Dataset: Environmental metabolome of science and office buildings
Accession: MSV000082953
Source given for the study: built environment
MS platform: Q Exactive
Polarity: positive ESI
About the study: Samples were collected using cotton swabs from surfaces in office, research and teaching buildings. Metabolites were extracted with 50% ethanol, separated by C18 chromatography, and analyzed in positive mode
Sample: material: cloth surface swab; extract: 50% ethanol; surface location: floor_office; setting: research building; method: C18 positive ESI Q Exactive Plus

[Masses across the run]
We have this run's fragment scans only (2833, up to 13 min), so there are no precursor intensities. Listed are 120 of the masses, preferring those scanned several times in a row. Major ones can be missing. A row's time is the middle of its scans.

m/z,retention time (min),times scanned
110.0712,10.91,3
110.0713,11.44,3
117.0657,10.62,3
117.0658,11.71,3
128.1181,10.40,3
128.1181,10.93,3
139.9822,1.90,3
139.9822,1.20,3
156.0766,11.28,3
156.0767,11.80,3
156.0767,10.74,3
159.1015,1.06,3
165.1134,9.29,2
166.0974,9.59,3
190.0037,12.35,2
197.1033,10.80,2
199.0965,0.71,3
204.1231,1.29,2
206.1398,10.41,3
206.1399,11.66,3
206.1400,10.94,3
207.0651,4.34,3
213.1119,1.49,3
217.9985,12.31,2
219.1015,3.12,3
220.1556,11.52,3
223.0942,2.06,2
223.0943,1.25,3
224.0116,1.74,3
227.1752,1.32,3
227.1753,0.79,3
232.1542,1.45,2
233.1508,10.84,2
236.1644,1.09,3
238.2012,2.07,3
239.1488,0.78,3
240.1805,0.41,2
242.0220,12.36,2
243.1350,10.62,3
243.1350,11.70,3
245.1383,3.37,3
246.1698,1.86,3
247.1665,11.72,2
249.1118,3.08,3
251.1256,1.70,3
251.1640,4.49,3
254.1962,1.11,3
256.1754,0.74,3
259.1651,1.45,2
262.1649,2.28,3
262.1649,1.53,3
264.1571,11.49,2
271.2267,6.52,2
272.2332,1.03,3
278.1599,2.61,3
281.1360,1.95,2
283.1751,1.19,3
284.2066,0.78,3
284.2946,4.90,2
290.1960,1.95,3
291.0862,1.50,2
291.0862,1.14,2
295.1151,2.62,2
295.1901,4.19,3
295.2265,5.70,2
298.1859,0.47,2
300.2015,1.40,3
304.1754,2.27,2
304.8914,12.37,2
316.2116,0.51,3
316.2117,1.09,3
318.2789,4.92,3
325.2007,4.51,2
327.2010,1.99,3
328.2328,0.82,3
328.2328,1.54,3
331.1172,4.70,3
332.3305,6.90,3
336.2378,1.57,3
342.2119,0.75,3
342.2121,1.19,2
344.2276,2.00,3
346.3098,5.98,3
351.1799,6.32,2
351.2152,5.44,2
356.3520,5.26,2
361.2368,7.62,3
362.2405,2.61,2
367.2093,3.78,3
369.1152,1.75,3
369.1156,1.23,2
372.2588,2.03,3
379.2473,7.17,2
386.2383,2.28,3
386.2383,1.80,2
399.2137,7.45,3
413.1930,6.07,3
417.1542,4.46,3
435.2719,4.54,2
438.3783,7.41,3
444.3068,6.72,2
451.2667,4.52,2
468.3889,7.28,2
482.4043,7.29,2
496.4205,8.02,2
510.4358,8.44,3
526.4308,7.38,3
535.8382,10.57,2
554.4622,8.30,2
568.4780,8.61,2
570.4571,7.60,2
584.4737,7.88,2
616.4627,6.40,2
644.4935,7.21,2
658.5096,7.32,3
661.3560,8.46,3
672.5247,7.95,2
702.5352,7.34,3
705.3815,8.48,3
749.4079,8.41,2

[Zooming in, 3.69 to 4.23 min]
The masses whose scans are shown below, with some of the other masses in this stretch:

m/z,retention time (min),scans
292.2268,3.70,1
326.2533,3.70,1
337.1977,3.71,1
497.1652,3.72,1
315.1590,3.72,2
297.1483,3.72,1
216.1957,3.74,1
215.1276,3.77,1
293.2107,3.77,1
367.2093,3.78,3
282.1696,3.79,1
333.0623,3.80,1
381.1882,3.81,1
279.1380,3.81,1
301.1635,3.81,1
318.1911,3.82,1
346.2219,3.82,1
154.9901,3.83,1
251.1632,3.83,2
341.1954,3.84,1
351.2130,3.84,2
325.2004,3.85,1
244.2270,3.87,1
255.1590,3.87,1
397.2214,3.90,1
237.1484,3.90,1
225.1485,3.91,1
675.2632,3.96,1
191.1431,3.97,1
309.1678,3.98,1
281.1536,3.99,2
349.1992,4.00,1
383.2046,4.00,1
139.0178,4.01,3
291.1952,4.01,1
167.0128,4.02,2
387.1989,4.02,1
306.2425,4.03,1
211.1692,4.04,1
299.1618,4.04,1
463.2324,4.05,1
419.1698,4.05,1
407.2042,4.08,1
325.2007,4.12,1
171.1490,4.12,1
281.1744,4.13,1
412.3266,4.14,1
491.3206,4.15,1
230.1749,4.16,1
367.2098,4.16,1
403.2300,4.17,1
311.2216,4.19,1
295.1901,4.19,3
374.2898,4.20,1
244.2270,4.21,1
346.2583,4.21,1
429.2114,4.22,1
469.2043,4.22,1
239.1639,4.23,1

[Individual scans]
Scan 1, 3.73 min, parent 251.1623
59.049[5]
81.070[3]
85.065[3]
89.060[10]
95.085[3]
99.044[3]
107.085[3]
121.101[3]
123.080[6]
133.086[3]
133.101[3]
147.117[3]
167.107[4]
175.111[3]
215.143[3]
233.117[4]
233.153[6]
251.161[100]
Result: Fragments with one fitting formula: 147.117 C11H15+, 133.101 C10H13+, 133.086 C6H13O3+, 123.080 C8H11O+, 121.101 C9H13+, 107.085 C8H11+, 99.044 C5H7O2+, 95.085 C7H11+, 89.060 C4H9O2+, 85.065 C5H9O+, 81.070 C6H9+, 59.049 C3H7O+. Often a marker: 133.086 (polyethylene glycol unit), 89.060 (polyethylene glycol unit); isomers are possible. No formula scored well. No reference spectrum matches.

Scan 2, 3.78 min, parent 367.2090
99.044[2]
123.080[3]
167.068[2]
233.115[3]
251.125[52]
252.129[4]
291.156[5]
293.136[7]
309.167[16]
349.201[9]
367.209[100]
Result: Likely magnesium adduct ion: MgC16H36O5Cl+.

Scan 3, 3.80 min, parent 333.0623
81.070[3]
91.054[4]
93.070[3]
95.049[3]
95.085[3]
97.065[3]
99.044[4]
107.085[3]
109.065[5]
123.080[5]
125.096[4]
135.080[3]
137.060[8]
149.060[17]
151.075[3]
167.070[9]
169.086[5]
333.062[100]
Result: [M+Na]+ of C12H14N4O4S; best candidate, uncertain: Sulfadimethoxine, COc1cc(NS(=O)(=O)c2ccc(N)cc2)nc(OC)n1. Class: Benzene and substituted derivatives. This ion alone may not settle the call.
Peak formulas, by exact mass: 81.070 C6H9+ | 91.054 C7H7+ | 93.070 C7H9+ | 95.049 C6H7O+ | 95.085 C7H11+ | 97.065 C6H9O+ | 99.044 C5H7O2+ | 107.085 C8H11+ | 109.065 C7H9O+ | 123.080 C8H11O+ | 125.096 C8H13O+ | 135.080 C9H11O+ loss of C3H3N4NaO3S | 137.060 C8H9O2+ loss of C4H5N4NaO2S | 149.060 C9H9O2+ loss of C3H5N4NaO2S | 151.075 C9H11O2+ loss of C3H3N4NaO2S | 167.070 C9H11O3+ loss of C3H3N4NaOS | 169.086 C9H13O3+ loss of C3HN4NaOS | 333.062 precursor

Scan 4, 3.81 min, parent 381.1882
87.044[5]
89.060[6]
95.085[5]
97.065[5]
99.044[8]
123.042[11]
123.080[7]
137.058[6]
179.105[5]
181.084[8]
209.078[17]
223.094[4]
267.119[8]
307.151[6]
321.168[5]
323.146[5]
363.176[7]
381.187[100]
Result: Likely formula C18H30O7 ([M+Na]+, ion C18H30NaO7+).
Peak formulas, by exact mass: 87.044 C4H7O2+ | 89.060 C4H9O2+ | 95.085 C7H11+ | 97.065 C6H9O+ | 99.044 C5H7O2+ | 123.042 C5H8NaO2+ | 123.080 C8H11O+ | 137.058 C6H10NaO2+ | 179.105 C9H16NaO2+ | 181.084 C8H14NaO3+ | 209.078 C9H14NaO4+ loss of C9H16O3 | 223.094 C10H16NaO4+ loss of C8H14O3 | 267.119 C12H20NaO5+ loss of C6H10O2 | 307.151 C15H24NaO5+ loss of C3H6O2 | 321.168 C16H26NaO5+ loss of C2H4O2 | 323.146 C15H24NaO6+ loss of C3H6O | 381.187 precursor

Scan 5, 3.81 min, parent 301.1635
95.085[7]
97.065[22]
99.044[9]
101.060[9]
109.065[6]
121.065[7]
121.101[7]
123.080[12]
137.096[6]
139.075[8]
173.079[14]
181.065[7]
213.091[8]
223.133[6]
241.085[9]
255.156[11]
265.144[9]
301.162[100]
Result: Mass differences fit C6H12O6 to 121.101. Fragments with one fitting formula: 137.096 C9H13O+, 123.080 C8H11O+, 121.101 C9H13+, 121.065 C8H9O+, 109.065 C7H9O+, 101.060 C5H9O2+, 99.044 C5H7O2+, 97.065 C6H9O+, 95.085 C7H11+. No formula scored well. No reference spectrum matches.

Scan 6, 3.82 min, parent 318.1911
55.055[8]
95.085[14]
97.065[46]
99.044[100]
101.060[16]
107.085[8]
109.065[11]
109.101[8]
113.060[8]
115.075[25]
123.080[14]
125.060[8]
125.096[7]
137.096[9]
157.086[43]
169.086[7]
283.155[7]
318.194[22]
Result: Likely formula C15H24O6 ([M+NH4]+, ion C15H28NO6+).
Possible structures for C15H24O6 [M+NH4]+ (probability): CC=COC1C(C2COC(C)(C)O2)OC2OC(C)(C)OC21 (0.11) | not listed (0.89)
Peak formulas, by exact mass: 55.055 C4H7+ | 95.085 C7H11+ | 97.065 C6H9O+ | 99.044 C5H7O2+ | 101.060 C5H9O2+ | 107.085 C8H11+ | 109.065 C7H9O+ | 109.101 C8H13+ | 113.060 C6H9O2+ | 115.075 C6H11O2+ | 123.080 C8H11O+ loss of C7H17NO5 | 125.060 C7H9O2+ loss of C8H19NO4 | 125.096 C8H13O+ loss of C7H15NO5 | 137.096 C9H13O+ loss of C6H15NO5 | 157.086 C8H13O3+ loss of C7H15NO3 | 169.086 C9H13O3+ loss of C6H15NO3 | 318.194 precursor

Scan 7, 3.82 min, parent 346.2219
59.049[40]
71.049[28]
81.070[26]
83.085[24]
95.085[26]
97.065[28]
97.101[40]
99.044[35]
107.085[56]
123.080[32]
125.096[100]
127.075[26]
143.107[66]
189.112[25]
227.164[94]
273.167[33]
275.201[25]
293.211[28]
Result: Likely formula C17H28O6 ([M+NH4]+, ion C17H32NO6+).
Peak formulas, by exact mass: 59.049 C3H7O+ | 71.049 C4H7O+ | 81.070 C6H9+ | 83.085 C6H11+ | 95.085 C7H11+ | 97.065 C6H9O+ | 97.101 C7H13+ | 99.044 C5H7O2+ | 107.085 C8H11+ | 123.080 C8H11O+ | 125.096 C8H13O+ | 127.075 C7H11O2+ | 143.107 C8H15O2+ | 189.112 C9H17O4+ loss of C8H15NO2 | 227.164 C13H23O3+ loss of C4H9NO3

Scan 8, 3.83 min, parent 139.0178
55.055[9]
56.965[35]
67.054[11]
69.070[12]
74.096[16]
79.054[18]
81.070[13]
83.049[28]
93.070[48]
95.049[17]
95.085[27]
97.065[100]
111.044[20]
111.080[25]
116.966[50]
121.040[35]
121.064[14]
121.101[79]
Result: Fragments with one fitting formula: 55.055 C4H7+. No formula scored well. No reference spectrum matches.

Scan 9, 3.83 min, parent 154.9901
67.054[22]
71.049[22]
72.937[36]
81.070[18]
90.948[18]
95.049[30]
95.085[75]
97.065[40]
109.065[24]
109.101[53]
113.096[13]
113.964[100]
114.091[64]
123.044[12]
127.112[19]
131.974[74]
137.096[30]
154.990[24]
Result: Likely iron adduct ion: FeC4H7N2O+. A better scan would help confirm this.

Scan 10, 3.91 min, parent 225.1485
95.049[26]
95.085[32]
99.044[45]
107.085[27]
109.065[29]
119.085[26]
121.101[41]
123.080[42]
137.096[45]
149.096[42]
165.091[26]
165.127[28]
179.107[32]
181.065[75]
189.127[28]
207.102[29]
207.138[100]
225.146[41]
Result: Likely formula C13H20O3 ([M+H]+, ion C13H21O3+).
Peak formulas, by exact mass: 95.049 C6H7O+ loss of C7H14O2 | 95.085 C7H11+ loss of C6H10O3 | 99.044 C5H7O2+ loss of C8H14O | 107.085 C8H11+ loss of C5H10O3 | 109.065 C7H9O+ loss of C6H12O2 | 119.085 C9H11+ loss of C4H10O3 | 121.101 C9H13+ loss of C4H8O3 | 123.080 C8H11O+ loss of C5H10O2 | 137.096 C9H13O+ loss of C4H8O2 | 149.096 C10H13O+ loss of C3H8O2 | 165.091 C10H13O2+ loss of C3H8O | 165.127 C11H17O+ loss of C2H4O2 | 179.107 C11H15O2+ loss of C2H6O | 189.127 C13H17O+ loss of 2 H2O | 207.138 C13H19O2+ loss of H2O | 225.146 precursor

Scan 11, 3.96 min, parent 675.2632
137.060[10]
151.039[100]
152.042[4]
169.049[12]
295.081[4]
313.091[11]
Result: [M+H]+ of C34H42O14; a weak lead is COc1cc(CC(CO)C(CO)Cc2ccc(OC3OC(COC(=O)c4ccc(O)c(OC)c4)C(O)C(O)C3O)c(OC)c2)ccc1O or something close to it. Class: Lignan glycosides.
Possible structures for C34H42O14 [M+H]+ (probability): COc1cc(CC(CO)C(CO)Cc2ccc(OC3OC(COC(=O)c4ccc(O)c(OC)c4)C(O)C(O)C3O)c(OC)c2)ccc1O (0.41) | not listed (0.59)
Peak formulas, by exact mass: 137.060 C8H9O2+ | 151.039 C8H7O3+ | 169.049 C8H9O4+ | 295.081 C14H15O7+ | 313.091 C14H17O8+

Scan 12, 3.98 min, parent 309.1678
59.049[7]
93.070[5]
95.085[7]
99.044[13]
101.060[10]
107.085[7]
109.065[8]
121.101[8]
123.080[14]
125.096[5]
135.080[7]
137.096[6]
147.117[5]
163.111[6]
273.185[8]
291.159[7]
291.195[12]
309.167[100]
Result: Fragments with one fitting formula: 163.111 C11H15O+, 147.117 C11H15+, 137.096 C9H13O+, 135.080 C9H11O+, 125.096 C8H13O+, 123.080 C8H11O+, 121.101 C9H13+, 109.065 C7H9O+, 107.085 C8H11+, 101.060 C5H9O2+, 99.044 C5H7O2+, 95.085 C7H11+, 93.070 C7H9+, 59.049 C3H7O+. No formula scored well. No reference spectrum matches.

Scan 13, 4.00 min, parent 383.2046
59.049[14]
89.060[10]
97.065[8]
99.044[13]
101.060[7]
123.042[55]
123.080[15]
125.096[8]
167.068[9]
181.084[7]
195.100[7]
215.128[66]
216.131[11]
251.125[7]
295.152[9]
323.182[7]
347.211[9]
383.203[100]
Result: Ion formula probably C18H32NaO7+. This ion alone may not settle the call.
Peak formulas, by exact mass: 59.049 C3H7O+ | 89.060 C4H9O2+ | 97.065 C6H9O+ | 99.044 C5H7O2+ | 101.060 C5H9O2+ | 123.042 C5H8NaO2+ | 123.080 C8H11O+ | 125.096 C8H13O+ | 167.068 C7H12NaO3+ | 181.084 C8H14NaO3+ | 215.128 C11H19O4+ loss of C7H13NaO3 | 251.125 C12H20NaO4+ loss of C6H12O3 | 295.152 C14H24NaO5+ loss of C4H8O2 | 323.182 C16H28NaO5+ loss of C2H4O2 | 383.203 precursor

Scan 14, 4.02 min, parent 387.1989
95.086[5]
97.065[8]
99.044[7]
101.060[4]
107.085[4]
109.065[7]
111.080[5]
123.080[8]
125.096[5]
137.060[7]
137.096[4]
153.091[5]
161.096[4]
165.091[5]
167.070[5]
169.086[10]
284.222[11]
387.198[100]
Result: Ion formula probably C17H32NaO8+. This ion alone may not settle the call.
Peak formulas, by exact mass: 95.086 C7H11+ | 97.065 C6H9O+ | 99.044 C5H7O2+ | 101.060 C5H9O2+ | 107.085 C8H11+ | 109.065 C7H9O+ | 111.080 C7H11O+ | 123.080 C8H11O+ | 125.096 C8H13O+ | 137.060 C8H9O2+ | 137.096 C9H13O+ | 153.091 C9H13O2+ | 161.096 C11H13O+ | 165.091 C10H13O2+ | 167.070 C9H11O3+ | 169.086 C9H13O3+ | 387.198 precursor

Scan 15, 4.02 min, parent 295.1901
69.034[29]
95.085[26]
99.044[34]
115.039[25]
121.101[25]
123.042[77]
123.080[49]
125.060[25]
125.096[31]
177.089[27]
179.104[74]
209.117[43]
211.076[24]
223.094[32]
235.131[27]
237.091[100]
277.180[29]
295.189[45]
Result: Ion formula probably C17H27O4+.
Possible structures for C17H26O4 [M+H]+ (probability): Phytuberin, CC(=O)OC(C)(C)C1CCC2(C)COC3(C)C=COC23C1 (0.14) | CC(=O)OC(C)(C)C1CCC2(C)OCC3(C)C=COC32C1 (0.03) | not listed (0.83)
Peak formulas, by exact mass: 69.034 C4H5O+ | 95.085 C7H11+ | 99.044 C5H7O2+ loss of C12H20O2 | 115.039 C5H7O3+ loss of C12H20O | 121.101 C9H13+ loss of C8H14O4 | 123.080 C8H11O+ loss of C9H16O3 | 125.060 C7H9O2+ loss of C10H18O2 | 125.096 C8H13O+ loss of C9H14O3 | 209.117 C12H17O3+ loss of C5H10O | 277.180 C17H25O3+ loss of H2O | 295.189 precursor

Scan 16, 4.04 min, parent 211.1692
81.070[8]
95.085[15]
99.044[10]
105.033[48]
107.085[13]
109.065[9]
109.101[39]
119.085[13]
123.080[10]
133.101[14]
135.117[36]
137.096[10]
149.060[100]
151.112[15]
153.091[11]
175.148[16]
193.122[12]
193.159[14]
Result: Likely formula C13H22O2 ([M+H]+, ion C13H23O2+).
Peak formulas, by exact mass: 81.070 C6H9+ loss of C7H14O2 | 95.085 C7H11+ loss of C6H12O2 | 99.044 C5H7O2+ loss of C8H16 | 107.085 C8H11+ loss of C5H12O2 | 109.065 C7H9O+ loss of C6H14O | 109.101 C8H13+ loss of C5H10O2 | 123.080 C8H11O+ loss of C5H12O | 133.101 C10H13+ | 135.117 C10H15+ loss of C3H8O2 | 137.096 C9H13O+ loss of C4H10O | 151.112 C10H15O+ loss of C3H8O | 153.091 C9H13O2+ loss of C4H10 | 175.148 C13H19+ loss of 2 H2O | 193.159 C13H21O+ loss of H2O

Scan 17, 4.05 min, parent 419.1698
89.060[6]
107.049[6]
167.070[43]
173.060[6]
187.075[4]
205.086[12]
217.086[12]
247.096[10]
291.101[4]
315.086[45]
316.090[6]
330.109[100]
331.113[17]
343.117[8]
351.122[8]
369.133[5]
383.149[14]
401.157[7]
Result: Likely syringaresinol, COc1cc(C2OCC3C(c4cc(OC)c(O)c(OC)c4)OCC23)cc(OC)c1O or a close isomer (C22H26O8, [M+H]+).
Possible structures for C22H26O8 [M+H]+ (probability): syringaresinol, COc1cc(C2OCC3C(c4cc(OC)c(O)c(OC)c4)OCC23)cc(OC)c1O (0.33) | not listed (0.67)
Peak formulas, by exact mass: 89.060 C4H9O2+ | 107.049 C7H7O+ | 167.070 C9H11O3+ | 173.060 C11H9O2+ | 187.075 C12H11O2+ | 205.086 C12H13O3+ | 217.086 C13H13O3+ | 247.096 C14H15O4+ loss of C8H12O4 | 291.101 C19H15O3+ | 315.086 C17H15O6+ loss of C5H12O2 | 330.109 C18H18O6+• | 343.117 C19H19O6+ loss of C3H8O2 | 351.122 C21H19O5+ | 369.133 C21H21O6+ | 383.149 C22H23O6+ loss of 2 H2O

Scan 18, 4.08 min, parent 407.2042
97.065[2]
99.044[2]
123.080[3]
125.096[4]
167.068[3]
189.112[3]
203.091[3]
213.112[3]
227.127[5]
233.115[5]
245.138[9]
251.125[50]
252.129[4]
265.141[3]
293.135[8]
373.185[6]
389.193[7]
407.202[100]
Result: Likely formula C20H32O7 ([M+Na]+, ion C20H32NaO7+).
Peak formulas, by exact mass: 97.065 C6H9O+ | 99.044 C5H7O2+ | 123.080 C8H11O+ | 125.096 C8H13O+ | 167.068 C7H12NaO3+ | 189.112 C9H17O4+ | 203.091 C9H15O5+ | 213.112 C11H17O4+ loss of C9H15NaO3 | 227.127 C12H19O4+ loss of C8H13NaO3 | 233.115 C12H18NaO3+ loss of C8H14O4 | 245.138 C12H21O5+ loss of C8H11NaO2 | 251.125 C12H20NaO4+ loss of C8H12O3 | 265.141 C13H22NaO4+ loss of C7H10O3 | 293.135 C14H22NaO5+ loss of C6H10O2 | 389.193 C20H30NaO6+ loss of H2O | 407.202 precursor

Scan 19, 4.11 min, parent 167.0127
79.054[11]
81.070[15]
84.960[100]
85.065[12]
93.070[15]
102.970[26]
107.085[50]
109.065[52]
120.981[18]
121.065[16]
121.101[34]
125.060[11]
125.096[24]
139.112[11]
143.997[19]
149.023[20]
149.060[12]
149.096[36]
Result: Reads as inorganic or metal-containing ion. A better scan would help confirm this.

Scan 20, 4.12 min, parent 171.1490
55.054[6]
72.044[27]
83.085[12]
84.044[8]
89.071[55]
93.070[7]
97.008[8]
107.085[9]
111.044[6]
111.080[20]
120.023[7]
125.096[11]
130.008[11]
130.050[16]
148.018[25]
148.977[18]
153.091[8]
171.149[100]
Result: Likely formula C9H18N2O ([M+H]+, ion C9H19N2O+).
Peak formulas, by exact mass: 55.054 C4H7+ loss of C5H12N2O | 72.044 C3H6NO+ loss of C6H13N | 83.085 C6H11+ loss of C3H8N2O | 84.044 C4H6NO+ loss of C5H13N | 89.071 C3H9N2O+ loss of C6H10 | 93.070 C7H9+ | 107.085 C8H11+ | 111.080 C7H11O+ loss of C2H8N2 | 125.096 C8H13O+ loss of CH6N2 | 171.149 precursor

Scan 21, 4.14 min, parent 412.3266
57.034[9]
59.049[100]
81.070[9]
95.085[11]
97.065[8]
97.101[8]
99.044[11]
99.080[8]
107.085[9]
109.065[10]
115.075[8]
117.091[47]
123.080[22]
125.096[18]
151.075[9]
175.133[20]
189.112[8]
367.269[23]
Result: Likely formula C20H42O7 ([M+NH4]+, ion C20H46NO7+).
Possible structures for C20H42O7 [M+NH4]+ (probability): CCOC(C)COC(C)COC(C)COC(C)COC(C)COC(C)CO (0.09) | CCOCC(C)OCC(C)OCC(C)OCC(C)OCC(C)OCC(C)O (0.04) | not listed (0.87)
Peak formulas, by exact mass: 57.034 C3H5O+ | 59.049 C3H7O+ | 81.070 C6H9+ | 95.085 C7H11+ | 97.065 C6H9O+ | 97.101 C7H13+ | 99.044 C5H7O2+ | 99.080 C6H11O+ | 107.085 C8H11+ | 109.065 C7H9O+ | 115.075 C6H11O2+ | 117.091 C6H13O2+ | 123.080 C8H11O+ | 125.096 C8H13O+ | 151.075 C9H11O2+ | 175.133 C9H19O3+ | 189.112 C9H17O4+ | 367.269 C18H39O7+ loss of C2H7N

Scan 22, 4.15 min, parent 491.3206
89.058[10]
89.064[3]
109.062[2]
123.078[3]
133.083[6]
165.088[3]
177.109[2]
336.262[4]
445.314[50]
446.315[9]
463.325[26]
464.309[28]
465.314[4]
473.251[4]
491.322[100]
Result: Likely formula C24H44N4O5 ([M+Na]+, ion C24H44N4NaO5+). This ion alone may not settle the call.
Peak formulas, by exact mass: 109.062 C5H10NaO+ | 123.078 C6H12NaO+ | 165.088 C8H14NaO2+ | 336.262 C17H35N3NaO2+ loss of C7H9NO3 | 445.314 C23H42N4NaO3+ loss of CH2O2 | 463.325 C23H44N4NaO4+ loss of CO | 464.309 C23H43N3NaO5+ loss of HCN | 491.322 precursor

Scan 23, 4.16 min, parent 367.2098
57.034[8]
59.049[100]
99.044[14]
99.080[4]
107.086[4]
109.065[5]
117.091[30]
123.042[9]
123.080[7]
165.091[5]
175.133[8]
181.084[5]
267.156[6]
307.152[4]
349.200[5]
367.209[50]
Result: Ion formula probably C18H32NaO6+. A better scan would help confirm this.
Peak formulas, by exact mass: 57.034 C3H5O+ | 59.049 C3H7O+ | 99.044 C5H7O2+ | 99.080 C6H11O+ | 107.086 C8H11+ | 109.065 C7H9O+ | 117.091 C6H13O2+ | 123.042 C5H8NaO2+ | 123.080 C8H11O+ | 165.091 C10H13O2+ | 175.133 C9H19O3+ loss of C9H13NaO3 | 181.084 C8H14NaO3+ loss of C10H18O3 | 267.156 C13H24NaO4+ loss of C5H8O2 | 307.152 C15H24NaO5+ loss of C3H8O | 367.209 precursor

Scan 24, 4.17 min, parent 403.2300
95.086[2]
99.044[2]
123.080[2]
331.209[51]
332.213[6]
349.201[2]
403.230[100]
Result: Likely formula C18H36O8 ([M+Na]+, ion C18H36NaO8+).
Peak formulas, by exact mass: 95.086 C7H11+ | 99.044 C5H7O2+ | 123.080 C8H11O+ | 331.209 C15H32NaO6+ loss of C3H4O2 | 403.230 precursor

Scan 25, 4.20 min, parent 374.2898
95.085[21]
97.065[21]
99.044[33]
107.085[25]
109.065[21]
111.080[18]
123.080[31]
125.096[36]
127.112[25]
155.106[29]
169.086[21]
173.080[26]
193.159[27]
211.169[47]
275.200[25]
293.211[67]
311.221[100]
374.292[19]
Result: Likely formula C20H36O5 ([M+NH4]+, ion C20H40NO5+). A better scan would help confirm this.
Peak formulas, by exact mass: 95.085 C7H11+ | 97.065 C6H9O+ | 99.044 C5H7O2+ | 107.085 C8H11+ | 109.065 C7H9O+ | 111.080 C7H11O+ | 123.080 C8H11O+ | 125.096 C8H13O+ | 127.112 C8H15O+ | 155.106 C9H15O2+ | 169.086 C9H13O3+ | 173.080 C8H13O4+ | 193.159 C13H21O+ | 211.169 C13H23O2+ loss of C7H17NO3 | 275.200 C18H27O2+ | 293.211 C18H29O3+ | 311.221 C18H31O4+ | 374.292 precursor

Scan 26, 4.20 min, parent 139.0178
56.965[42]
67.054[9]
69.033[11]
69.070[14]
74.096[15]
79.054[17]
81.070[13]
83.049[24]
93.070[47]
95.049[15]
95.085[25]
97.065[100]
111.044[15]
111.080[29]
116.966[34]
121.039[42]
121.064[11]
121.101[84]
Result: No formula scored well. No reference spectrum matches.

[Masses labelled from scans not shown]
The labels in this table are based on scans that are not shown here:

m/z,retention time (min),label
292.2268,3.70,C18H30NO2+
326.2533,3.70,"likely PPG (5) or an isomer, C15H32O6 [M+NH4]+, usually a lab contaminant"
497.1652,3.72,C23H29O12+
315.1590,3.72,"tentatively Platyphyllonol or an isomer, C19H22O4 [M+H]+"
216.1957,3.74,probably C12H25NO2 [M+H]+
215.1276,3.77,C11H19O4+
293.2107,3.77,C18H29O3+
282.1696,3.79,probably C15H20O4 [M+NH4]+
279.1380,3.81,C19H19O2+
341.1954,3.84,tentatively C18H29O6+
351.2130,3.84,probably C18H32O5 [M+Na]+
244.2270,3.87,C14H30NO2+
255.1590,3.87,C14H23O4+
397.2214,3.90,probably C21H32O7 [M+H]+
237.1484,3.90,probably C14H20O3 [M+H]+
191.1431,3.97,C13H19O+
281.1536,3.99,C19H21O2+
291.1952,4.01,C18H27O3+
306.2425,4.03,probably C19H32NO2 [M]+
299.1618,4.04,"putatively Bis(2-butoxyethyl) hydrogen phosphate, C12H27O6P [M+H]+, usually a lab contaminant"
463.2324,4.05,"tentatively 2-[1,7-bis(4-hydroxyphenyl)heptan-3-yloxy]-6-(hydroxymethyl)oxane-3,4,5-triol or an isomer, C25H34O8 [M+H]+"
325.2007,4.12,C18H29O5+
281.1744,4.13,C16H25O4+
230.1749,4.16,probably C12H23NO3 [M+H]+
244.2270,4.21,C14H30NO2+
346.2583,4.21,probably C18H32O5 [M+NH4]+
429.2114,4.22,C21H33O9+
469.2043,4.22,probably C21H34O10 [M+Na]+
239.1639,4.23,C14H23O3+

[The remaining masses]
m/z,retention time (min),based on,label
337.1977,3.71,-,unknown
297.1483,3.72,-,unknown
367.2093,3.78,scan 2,probably a magnesium adduct ion
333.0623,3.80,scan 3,"tentatively Sulfadimethoxine, C12H14N4O4S [M+Na]+, often an added standard"
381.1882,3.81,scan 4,probably C18H30O7 [M+Na]+
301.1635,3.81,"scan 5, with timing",probably [M+H]+ of the molecule that gives 318.1911 (C15H24O6)
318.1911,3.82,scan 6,probably C15H24O6 [M+NH4]+
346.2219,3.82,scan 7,probably C17H28O6 [M+NH4]+
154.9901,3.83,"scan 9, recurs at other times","probably an iron adduct ion (perhaps background, or a peak's tail)"
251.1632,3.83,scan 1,unknown
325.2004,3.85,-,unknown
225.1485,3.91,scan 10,probably C13H20O3 [M+H]+
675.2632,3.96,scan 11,"tentatively COc1cc(CC(CO)C(CO)Cc2ccc(OC3OC(COC(=O)c4ccc(O)c(OC)c4)C(O)C(O)C3O)c(OC)c2)ccc1O or an isomer, C34H42O14 [M+H]+"
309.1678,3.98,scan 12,unknown
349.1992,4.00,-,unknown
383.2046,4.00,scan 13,tentatively C18H32NaO7+
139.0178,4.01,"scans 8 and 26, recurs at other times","unknown (perhaps background, or a peak's tail)"
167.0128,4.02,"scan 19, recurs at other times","probably an inorganic or metal-containing ion (perhaps background, or a peak's tail)"
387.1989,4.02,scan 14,tentatively C17H32NaO8+
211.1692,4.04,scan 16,probably C13H22O2 [M+H]+
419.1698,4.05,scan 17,"likely syringaresinol or an isomer, C22H26O8 [M+H]+"
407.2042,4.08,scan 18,probably C20H32O7 [M+Na]+
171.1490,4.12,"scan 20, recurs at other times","probably C9H18N2O [M+H]+ (perhaps background, or a peak's tail)"
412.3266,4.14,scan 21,probably C20H42O7 [M+NH4]+
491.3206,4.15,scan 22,probably C24H44N4O5 [M+Na]+
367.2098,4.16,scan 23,tentatively C18H32NaO6+
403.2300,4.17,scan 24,probably C18H36O8 [M+Na]+
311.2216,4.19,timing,probably [M+H-H2O]+ of the molecule that gives 346.2583 (C18H32O5)
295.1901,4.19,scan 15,tentatively C17H27O4+
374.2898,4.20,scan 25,probably C20H36O5 [M+NH4]+

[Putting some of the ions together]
- At 3.82 min, 2 masses probably come from one molecule, C15H24O6: 318.1911 [M+NH4]+ and 301.1635 [M+H]+.
- At 4.21 min, 2 masses probably come from one molecule, C18H32O5: 346.2583 [M+NH4]+ and 311.2216 [M+H-H2O]+.